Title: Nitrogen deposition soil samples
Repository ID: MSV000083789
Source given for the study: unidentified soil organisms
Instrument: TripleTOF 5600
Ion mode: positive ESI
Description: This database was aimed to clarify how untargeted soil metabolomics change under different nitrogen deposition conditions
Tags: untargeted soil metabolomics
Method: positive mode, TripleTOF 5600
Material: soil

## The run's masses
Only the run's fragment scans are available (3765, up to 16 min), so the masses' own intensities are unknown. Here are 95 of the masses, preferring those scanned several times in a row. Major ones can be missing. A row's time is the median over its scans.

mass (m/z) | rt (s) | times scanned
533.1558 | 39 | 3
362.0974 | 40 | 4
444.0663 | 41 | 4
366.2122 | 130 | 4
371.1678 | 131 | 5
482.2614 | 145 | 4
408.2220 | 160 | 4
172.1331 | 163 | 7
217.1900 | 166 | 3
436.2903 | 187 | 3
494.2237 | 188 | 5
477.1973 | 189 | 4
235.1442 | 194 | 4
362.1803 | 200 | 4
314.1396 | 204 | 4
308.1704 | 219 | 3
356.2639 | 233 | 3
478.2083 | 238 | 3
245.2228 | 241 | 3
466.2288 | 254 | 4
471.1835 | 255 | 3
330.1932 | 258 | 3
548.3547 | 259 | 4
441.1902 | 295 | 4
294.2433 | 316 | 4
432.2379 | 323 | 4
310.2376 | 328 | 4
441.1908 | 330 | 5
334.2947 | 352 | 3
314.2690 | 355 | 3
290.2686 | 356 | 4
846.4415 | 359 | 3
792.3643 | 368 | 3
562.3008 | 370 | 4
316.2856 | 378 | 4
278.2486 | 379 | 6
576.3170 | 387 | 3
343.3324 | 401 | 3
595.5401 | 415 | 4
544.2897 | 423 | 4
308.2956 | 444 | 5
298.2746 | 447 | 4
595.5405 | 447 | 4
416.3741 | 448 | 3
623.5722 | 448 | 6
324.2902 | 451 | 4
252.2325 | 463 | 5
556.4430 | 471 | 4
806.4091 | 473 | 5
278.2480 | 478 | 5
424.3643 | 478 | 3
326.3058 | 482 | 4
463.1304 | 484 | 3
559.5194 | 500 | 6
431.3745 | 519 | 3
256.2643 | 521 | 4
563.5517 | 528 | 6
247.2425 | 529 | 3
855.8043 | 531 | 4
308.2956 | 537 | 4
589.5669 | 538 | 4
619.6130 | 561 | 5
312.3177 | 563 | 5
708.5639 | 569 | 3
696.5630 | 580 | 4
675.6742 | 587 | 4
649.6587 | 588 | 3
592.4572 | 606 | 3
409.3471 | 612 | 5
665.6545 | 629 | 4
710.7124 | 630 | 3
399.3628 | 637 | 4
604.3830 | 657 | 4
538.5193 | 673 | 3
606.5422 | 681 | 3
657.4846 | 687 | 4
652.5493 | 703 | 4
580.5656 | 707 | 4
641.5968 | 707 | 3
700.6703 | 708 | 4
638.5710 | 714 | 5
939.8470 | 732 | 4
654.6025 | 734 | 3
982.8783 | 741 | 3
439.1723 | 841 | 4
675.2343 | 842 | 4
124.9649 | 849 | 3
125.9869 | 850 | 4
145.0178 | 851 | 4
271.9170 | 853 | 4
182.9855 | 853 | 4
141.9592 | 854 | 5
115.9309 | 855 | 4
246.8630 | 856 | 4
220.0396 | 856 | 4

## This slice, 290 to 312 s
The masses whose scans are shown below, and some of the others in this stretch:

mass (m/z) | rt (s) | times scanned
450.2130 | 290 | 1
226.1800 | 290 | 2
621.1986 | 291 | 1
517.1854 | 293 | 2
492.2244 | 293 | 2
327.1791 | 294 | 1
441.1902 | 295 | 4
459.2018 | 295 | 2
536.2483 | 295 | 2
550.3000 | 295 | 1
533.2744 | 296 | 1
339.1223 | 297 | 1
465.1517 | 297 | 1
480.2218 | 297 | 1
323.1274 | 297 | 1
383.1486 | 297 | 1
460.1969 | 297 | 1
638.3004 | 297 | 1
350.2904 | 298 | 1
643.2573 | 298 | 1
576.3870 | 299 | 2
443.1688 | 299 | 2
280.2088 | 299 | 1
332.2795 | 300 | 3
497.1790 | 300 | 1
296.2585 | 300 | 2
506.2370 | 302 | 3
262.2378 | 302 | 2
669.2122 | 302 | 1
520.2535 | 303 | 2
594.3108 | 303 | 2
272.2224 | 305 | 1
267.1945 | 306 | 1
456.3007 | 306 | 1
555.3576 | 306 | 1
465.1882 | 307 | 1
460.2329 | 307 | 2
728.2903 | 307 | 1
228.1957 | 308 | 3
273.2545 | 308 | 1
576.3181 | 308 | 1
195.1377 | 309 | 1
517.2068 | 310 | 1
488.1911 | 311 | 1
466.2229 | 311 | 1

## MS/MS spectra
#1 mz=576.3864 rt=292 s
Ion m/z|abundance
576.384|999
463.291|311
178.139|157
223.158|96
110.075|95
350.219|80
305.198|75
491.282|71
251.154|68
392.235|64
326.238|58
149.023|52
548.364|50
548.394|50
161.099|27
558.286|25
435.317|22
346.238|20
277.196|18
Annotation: Tentative composition C29H50N7O5+. A better scan would help confirm this.
Peaks:
  576.384: C29H50N7O5+ precursor
  548.394: C28H50N7O4+ (loss of CO)
  463.291: C24H39N4O5+ (loss of C5H11N3)
  350.219: C17H28N5O3+
  326.238: C12H32N5O5+
  305.198: C16H25N4O2+
  277.196: C21H25+
  251.154: C17H19N2+
  149.023: C8H5O3+

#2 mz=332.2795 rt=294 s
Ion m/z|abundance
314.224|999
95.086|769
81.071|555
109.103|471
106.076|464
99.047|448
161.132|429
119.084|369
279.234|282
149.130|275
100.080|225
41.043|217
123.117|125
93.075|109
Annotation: Ion formula C18H38NO4+; adduct and structure open. A better scan would help confirm this.

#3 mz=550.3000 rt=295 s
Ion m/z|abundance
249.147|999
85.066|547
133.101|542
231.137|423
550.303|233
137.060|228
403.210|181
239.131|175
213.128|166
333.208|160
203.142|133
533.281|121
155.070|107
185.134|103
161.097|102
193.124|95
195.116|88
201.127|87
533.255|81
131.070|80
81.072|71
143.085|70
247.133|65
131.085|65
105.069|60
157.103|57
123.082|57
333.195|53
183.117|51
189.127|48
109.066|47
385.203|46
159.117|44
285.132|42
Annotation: [M+NH4]+ of C29H40O9; best candidate, uncertain: Roridin A, CC1=CC2OC3CC4OC(=O)C=CC=CC(C(C)O)OCCC(C)C(O)C(=O)OCC2(CC1)C4(C)C31CO1.
Chance of each structure for C29H40O9 [M+NH4]+:
  Roridin A, CC1=CC2OC3CC4OC(=O)C=CC=CC(C(C)O)OCCC(C)C(O)C(=O)OCC2(CC1)C4(C)C31CO1, p=52%
  COCC1C=CC=CC(=O)OC2CC3OC4C=C(C)CCC4(COC(=O)C(O)C(C)CCO1)C2(C)C31CO1, p=7%
  Miotoxin D, CC1=CC2OC3CC4OC(=O)C=CC=CC(C(C)O)OCC(O)C(C)CC(=O)OCC2(CC1)C4(C)C31CO1, p=6%
  CC1=CC2OC3CC4OC(=O)C=CC=CC(C(C)O)OCCC(C)C(O)C(=O)OCC(C1)C2C4(C)C31CO1, p=4%
  none of these, p=31%
Peaks:
  550.303: C29H44NO9+ precursor
  403.210: C23H31O6+ (loss of C6H13NO3)
  385.203: C23H29O5+ (loss of C6H15NO4)
  333.208: C20H29O4+
  285.132: C14H21O6+
  249.147: C15H21O3+
  247.133: C15H19O3+
  231.137: C15H19O2+
  213.128: C15H17O+
  203.142: C14H19O+
  201.127: C14H17O+
  195.116: C15H15+
  193.124: C12H17O2+
  189.127: C13H17O+
  185.134: C14H17+
  183.117: C14H15+
  161.097: C11H13O+
  159.117: C12H15+
  157.103: C12H13+
  155.070: C8H11O3+
  143.085: C11H11+
  137.060: C8H9O2+
  133.101: C10H13+
  131.085: C10H11+
  131.070: C6H11O3+
  123.082: C8H11O+
  109.066: C7H9O+
  105.069: C8H9+
  85.066: C5H9O+

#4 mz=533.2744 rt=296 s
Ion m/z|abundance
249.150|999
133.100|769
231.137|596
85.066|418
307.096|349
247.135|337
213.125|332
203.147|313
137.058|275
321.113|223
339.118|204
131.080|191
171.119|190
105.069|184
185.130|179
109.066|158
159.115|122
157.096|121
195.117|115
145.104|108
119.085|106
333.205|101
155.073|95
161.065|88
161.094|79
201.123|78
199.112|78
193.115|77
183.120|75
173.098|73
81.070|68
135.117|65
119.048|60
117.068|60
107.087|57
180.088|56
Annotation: Comes out with scan 3, and the two masses fit one molecule, C29H40O9, as [M+NH4]+ there and [M+H]+ here. That would make the ion C29H41O9+.
Chance of each structure for C29H40O9 [M+H]+:
  Roridin A, CC1=CC2OC3CC4OC(=O)C=CC=CC(C(C)O)OCCC(C)C(O)C(=O)OCC2(CC1)C4(C)C31CO1, p=33%
  COCC1C=CC=CC(=O)OC2CC3OC4C=C(C)CCC4(COC(=O)C(O)C(C)CCO1)C2(C)C31CO1, p=9%
  Miotoxin D, CC1=CC2OC3CC4OC(=O)C=CC=CC(C(C)O)OCC(O)C(C)CC(=O)OCC2(CC1)C4(C)C31CO1, p=7%
  none of these, p=51%
Peaks:
  333.205: C20H29O4+
  249.150: C15H21O3+
  247.135: C15H19O3+
  231.137: C15H19O2+
  199.112: C14H15O+
  195.117: C15H15+
  173.098: C12H13O+
  135.117: C10H15+
  133.100: C10H13+
  119.085: C9H11+
  119.048: C8H7O+
  109.066: C7H9O+
  107.087: C8H11+
  105.069: C8H9+
  85.066: C5H9O+
  81.070: C6H9+

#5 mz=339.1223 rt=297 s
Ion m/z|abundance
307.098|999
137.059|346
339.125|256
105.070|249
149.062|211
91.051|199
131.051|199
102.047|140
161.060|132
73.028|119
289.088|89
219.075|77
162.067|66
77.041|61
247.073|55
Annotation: Tentative composition C20H19O5+. Possibly formed in the source.
Peaks:
  339.125: C20H19O5+ precursor
  307.098: C19H15O4+ (loss of CH4O)
  289.088: C19H13O3+
  161.060: C10H9O2+ (loss of C10H10O3)
  137.059: C8H9O2+
  105.070: C8H9+
  73.028: C3H5O2+

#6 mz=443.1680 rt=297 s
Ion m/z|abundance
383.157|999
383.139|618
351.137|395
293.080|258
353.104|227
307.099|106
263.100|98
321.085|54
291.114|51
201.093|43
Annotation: Tentative composition C24H27O8+. This ion alone may not settle the call. Much of the strong signal is not assigned to this ion.

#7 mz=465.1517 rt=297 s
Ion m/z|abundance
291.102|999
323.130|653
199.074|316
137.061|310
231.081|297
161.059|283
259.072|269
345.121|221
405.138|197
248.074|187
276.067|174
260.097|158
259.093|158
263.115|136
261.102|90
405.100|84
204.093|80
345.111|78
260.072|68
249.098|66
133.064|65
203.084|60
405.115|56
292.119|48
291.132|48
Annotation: Tentative composition C24H26NaO8+.
Chance of each structure for C24H26O8 [M+Na]+:
  Dimeric coniferyl acetate, COc1cc(C2Oc3c(OC)cc(C=CCOC(C)=O)cc3C2COC(C)=O)ccc1O, p=38%
  CC(=O)OCC(Cc1ccc2c(c1)OCO2)C(COC(C)=O)Cc1ccc2c(c1)OCO2, p=4%
  none of these, p=58%
Peaks:
  405.138: C24H21O6+
  323.130: C20H19O4+ (loss of C4H7NaO4)
  263.115: C11H19O7+
  259.093: C13H16NaO4+
  259.072: C16H12NaO2+
  249.098: C10H17O7+
  231.081: C17H11O+
  137.061: C8H9O2+

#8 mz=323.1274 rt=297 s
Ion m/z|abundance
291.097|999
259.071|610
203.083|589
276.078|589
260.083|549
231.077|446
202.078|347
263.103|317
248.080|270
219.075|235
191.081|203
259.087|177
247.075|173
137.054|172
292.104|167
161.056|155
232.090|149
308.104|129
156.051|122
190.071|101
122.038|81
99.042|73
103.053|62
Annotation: Tentative composition C20H19O4+. A better scan would help confirm this. Much of the strong signal is not assigned to this ion.

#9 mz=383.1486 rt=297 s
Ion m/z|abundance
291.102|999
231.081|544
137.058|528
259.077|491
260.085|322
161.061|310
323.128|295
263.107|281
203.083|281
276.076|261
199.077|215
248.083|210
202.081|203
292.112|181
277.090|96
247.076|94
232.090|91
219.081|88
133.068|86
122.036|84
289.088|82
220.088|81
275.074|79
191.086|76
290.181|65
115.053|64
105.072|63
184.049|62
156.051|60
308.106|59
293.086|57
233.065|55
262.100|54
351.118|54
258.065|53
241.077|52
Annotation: Ion formula C22H23O6+; adduct and structure open.
Peaks:
  323.128: C20H19O4+ (loss of C2H4O2)
  291.102: C19H15O3+ (loss of C3H8O3)
  289.088: C19H13O3+
  263.107: C18H15O2+ (loss of C4H8O4)
  247.076: C17H11O2+ (loss of C5H12O4)
  231.081: C17H11O+ (loss of C5H12O5)
  219.081: C16H11O+ (loss of C6H12O5)
  199.077: C13H11O2+ (loss of C9H12O4)
  191.086: C15H11+ (loss of C7H12O6)
  161.061: C10H9O2+
  137.058: C8H9O2+

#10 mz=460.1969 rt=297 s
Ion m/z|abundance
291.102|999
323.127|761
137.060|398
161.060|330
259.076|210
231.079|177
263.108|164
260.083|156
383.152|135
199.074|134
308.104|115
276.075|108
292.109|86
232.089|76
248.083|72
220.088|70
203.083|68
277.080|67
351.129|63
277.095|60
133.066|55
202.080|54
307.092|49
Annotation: C24H30NO8+; most likely C24H26O8 as [M+NH4]+. No structure assigned.
Chance of each structure for C24H26O8 [M+NH4]+:
  Dimeric coniferyl acetate, COc1cc(C2Oc3c(OC)cc(C=CCOC(C)=O)cc3C2COC(C)=O)ccc1O, p=48%
  none of these, p=52%
Peaks:
  383.152: C22H23O6+ (loss of C2H7NO2)
  323.127: C20H19O4+ (loss of C4H11NO4)
  263.108: C18H15O2+ (loss of C6H15NO6)
  231.079: C17H11O+
  199.074: C13H11O2+
  161.060: C10H9O2+
  137.060: C8H9O2+
  133.066: C9H9O+

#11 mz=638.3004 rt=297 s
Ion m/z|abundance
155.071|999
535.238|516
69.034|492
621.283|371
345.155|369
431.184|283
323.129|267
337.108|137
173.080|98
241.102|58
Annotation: Likely CC(O)CC(=O)OC(C)CC(=O)OC(C)CC(=O)OC(C)CC(=O)OC(C)CC(=O)OC(C)CC(=O)OC(C)CC(=O)O (C28H44O15, [M+NH4]+).
Chance of each structure for C28H44O15 [M+NH4]+:
  CC(O)CC(=O)OC(C)CC(=O)OC(C)CC(=O)OC(C)CC(=O)OC(C)CC(=O)OC(C)CC(=O)OC(C)CC(=O)O, p=72%
  none of these, p=28%
Peaks:
  535.238: C24H39O13+ (loss of C4H9NO2)
  345.155: C16H25O8+
  337.108: C20H17O5+
  323.129: C20H19O4+
  241.102: C19H13+
  173.080: C8H13O4+
  155.071: C8H11O3+
  69.034: C4H5O+

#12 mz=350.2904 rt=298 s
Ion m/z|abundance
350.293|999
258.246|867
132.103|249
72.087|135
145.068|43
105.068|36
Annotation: Tentative composition C18H40NO5+.
Chance of each structure for C18H40NO5 [M]+:
  CCCCCCCCCC[N+](CCO)(CC(O)CO)CC(O)CO (in silico), p=15%
  none of these, p=85%
Peaks:
  350.293: C18H40NO5+ precursor
  258.246: C15H32NO2+ (loss of C3H8O3)
  132.103: C6H14NO2+

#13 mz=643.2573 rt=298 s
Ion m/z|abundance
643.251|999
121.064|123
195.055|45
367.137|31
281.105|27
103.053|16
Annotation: Elutes with scan 11, and together they fit one molecule, C28H44O15, as [M+NH4]+ there and [M+Na]+ here. [M+Na]+ of C28H44O15; best candidate, uncertain: CC(O)CC(=O)OC(C)CC(=O)OC(C)CC(=O)OC(C)CC(=O)OC(C)CC(=O)OC(C)CC(=O)OC(C)CC(=O)O. This ion alone may not settle the call.

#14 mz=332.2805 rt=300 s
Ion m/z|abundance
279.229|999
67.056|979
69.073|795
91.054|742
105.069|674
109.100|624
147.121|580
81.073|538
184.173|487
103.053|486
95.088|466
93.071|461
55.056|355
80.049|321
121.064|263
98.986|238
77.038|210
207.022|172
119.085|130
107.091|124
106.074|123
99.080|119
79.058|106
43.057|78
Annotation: Ion formula C18H38NO4+; adduct and structure open. A better scan would help confirm this.

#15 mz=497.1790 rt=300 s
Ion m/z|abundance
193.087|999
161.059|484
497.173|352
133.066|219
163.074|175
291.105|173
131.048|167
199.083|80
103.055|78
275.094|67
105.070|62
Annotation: C25H30NaO9+; most likely C25H30O9 as [M+Na]+. No structure assigned.
Chance of each structure for C25H30O9 [M+Na]+:
  COc1cc(C(OC)C(COC(C)=O)Oc2ccc(C=CCOC(C)=O)cc2OC)ccc1O (in silico), p=6%
  COCC=Cc1ccc(OC(COC(C)=O)C(OC(C)=O)c2ccc(O)c(OC)c2)c(OC)c1 (in silico), p=3%
  COc1ccc(C(OC(C)=O)C(COC(C)=O)Oc2ccc(C(C)OC(C)=O)cc2)cc1OC, p=3%
  none of these, p=88%
Peaks:
  497.173: C25H30NaO9+ precursor
  275.094: C15H15O5+
  199.083: C6H15O7+
  193.087: C11H13O3+
  163.074: C8H12NaO2+
  133.066: C9H9O+
  105.070: C8H9+
  103.055: C8H7+

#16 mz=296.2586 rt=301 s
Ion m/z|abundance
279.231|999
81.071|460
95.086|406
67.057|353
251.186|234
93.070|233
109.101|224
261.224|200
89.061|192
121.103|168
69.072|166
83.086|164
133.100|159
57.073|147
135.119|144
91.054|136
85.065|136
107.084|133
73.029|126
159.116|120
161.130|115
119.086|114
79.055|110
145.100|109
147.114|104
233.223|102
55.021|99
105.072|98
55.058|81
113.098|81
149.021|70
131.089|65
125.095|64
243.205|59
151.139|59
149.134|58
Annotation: Ion formula C18H34NO2+; adduct and structure open.
Peaks:
  279.231: C18H31O2+ (loss of NH3)
  159.116: C12H15+
  149.134: C11H17+ (loss of C7H17NO2)
  133.100: C10H13+
  125.095: C8H13O+ (loss of C10H21NO)
  121.103: C9H13+ (loss of C9H21NO2)
  119.086: C9H11+
  113.098: C7H13O+ (loss of C11H21NO)
  109.101: C8H13+ (loss of C10H21NO2)
  95.086: C7H11+
  93.070: C7H9+
  91.054: C7H7+
  85.065: C5H9O+
  83.086: C6H11+
  81.071: C6H9+
  79.055: C6H7+
  73.029: C3H5O2+

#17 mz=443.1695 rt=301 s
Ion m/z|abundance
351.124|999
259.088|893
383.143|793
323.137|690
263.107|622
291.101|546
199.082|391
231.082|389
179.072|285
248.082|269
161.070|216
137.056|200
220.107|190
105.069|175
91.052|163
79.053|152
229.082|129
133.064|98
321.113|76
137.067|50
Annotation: Appears at about the same time as scan 10, and together they fit one molecule, C24H26O8, as [M+NH4]+ there and [M+H]+ here. That would make the ion C24H27O8+.

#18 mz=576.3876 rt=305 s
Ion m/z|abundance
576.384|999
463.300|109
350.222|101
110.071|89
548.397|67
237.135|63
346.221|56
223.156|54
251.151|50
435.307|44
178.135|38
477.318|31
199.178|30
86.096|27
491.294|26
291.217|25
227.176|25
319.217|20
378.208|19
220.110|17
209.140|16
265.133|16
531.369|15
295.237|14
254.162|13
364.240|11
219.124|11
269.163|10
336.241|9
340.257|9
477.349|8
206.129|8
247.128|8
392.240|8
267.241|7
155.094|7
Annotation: C29H50N7O5+; most likely C29H49N7O5 as [M+H]+. No structure assigned.
Peaks:
  576.384: C29H50N7O5+ precursor
  548.397: C28H50N7O4+ (loss of CO)
  531.369: C28H47N6O4+ (loss of CH3NO)
  491.294: C24H39N6O5+ (loss of C5H11N)
  477.349: C26H45N4O4+ (loss of C3H5N3O)
  477.318: C24H41N6O4+ (loss of C5H9NO)
  463.300: C23H39N6O4+ (loss of C6H11NO)
  350.222: C17H28N5O3+
  319.217: C17H27N4O2+
  265.133: C17H17N2O+
  254.162: C11H20N5O2+
  251.151: C12H19N4O2+
  237.135: C11H17N4O2+
  227.176: C12H23N2O2+
  206.129: C11H16N3O+
  178.135: C10H16N3+
  155.094: C6H11N4O+
  110.071: C5H8N3+
  86.096: C5H12N+

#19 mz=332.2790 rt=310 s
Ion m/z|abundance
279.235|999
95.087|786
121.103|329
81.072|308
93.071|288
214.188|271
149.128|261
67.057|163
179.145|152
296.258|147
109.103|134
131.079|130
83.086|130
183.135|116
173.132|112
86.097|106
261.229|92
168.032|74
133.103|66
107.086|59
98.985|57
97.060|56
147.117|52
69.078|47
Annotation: Tentative composition C18H38NO4+.
Peaks:
  296.258: C18H34NO2+ (loss of 2 H2O)
  279.235: C18H31O2+ (loss of 2 H2O + NH3)
  179.145: C12H19O+
  173.132: C13H17+
  147.117: C11H15+
  133.103: C10H13+
  121.103: C9H13+
  107.086: C8H11+
  95.087: C7H11+
  93.071: C7H9+
  83.086: C6H11+

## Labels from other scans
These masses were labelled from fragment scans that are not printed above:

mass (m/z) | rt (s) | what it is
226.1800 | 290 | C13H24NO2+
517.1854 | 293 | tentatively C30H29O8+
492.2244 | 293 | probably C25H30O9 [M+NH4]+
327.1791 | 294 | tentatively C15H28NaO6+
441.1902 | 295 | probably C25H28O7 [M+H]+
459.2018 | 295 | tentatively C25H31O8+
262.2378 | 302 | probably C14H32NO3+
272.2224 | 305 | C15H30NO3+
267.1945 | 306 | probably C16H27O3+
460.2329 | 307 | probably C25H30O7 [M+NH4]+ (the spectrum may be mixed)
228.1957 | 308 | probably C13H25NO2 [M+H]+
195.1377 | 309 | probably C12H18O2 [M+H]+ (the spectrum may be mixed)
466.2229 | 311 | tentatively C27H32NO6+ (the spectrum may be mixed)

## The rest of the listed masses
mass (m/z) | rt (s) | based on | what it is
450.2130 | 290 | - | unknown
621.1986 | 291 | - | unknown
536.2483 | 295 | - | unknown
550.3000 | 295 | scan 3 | tentatively Roridin A, C29H40O9 [M+NH4]+
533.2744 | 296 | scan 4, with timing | probably [M+H]+ of the molecule that gives 550.3000 (tentatively Roridin A)
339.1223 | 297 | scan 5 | tentatively C20H19O5+
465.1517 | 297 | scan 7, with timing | probably [M+Na]+ of the molecule that gives 460.1969 (C24H26O8)
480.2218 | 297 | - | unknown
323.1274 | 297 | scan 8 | tentatively C20H19O4+ (the spectrum may be mixed)
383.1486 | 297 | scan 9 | C22H23O6+
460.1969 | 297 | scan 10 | probably C24H26O8 [M+NH4]+
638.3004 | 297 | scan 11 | likely CC(O)CC(=O)OC(C)CC(=O)OC(C)CC(=O)OC(C)CC(=O)OC(C)CC(=O)OC(C)CC(=O)OC(C)CC(=O)O, C28H44O15 [M+NH4]+, usually a lab contaminant
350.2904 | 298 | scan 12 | tentatively C18H40NO5+
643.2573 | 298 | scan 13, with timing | probably [M+Na]+ of the molecule that gives 638.3004 (C28H44O15), usually a lab contaminant
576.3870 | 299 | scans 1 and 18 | probably C29H49N7O5 [M+H]+
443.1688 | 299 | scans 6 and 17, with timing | probably [M+H]+ of the molecule that gives 460.1969 (C24H26O8)
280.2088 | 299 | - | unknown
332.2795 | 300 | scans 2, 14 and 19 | probably C18H38NO4+
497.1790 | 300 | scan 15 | probably C25H30O9 [M+Na]+
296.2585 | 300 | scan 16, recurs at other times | C18H34NO2+ (perhaps background, or a peak's tail)
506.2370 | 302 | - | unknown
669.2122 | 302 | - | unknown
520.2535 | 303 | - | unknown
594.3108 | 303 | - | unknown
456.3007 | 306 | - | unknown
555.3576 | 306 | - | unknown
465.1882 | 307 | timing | probably [M+Na]+ of the molecule that gives 460.2329 (C25H30O7)
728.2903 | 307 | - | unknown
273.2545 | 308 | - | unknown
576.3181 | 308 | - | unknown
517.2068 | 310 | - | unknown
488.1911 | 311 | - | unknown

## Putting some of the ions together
- At 295 s, 2 masses probably come from one molecule, tentatively Roridin A (C29H40O9): 550.3000 [M+NH4]+ and 533.2744 [M+H]+.
- At 297 s, 3 masses probably come from one molecule, C24H26O8: 460.1969 [M+NH4]+, 443.1688 [M+H]+ and 465.1517 [M+Na]+.
- At 297 s, 2 masses probably come from one molecule, likely CC(O)CC(=O)OC(C)CC(=O)OC(C)CC(=O)OC(C)CC(=O)OC(C)CC(=O)OC(C)CC(=O)OC(C)CC(=O)O (C28H44O15), usually a lab contaminant: 638.3004 [M+NH4]+ and 643.2573 [M+Na]+.
- At 307 s, 2 masses probably come from one molecule, C25H30O7: 460.2329 [M+NH4]+ and 465.1882 [M+Na]+.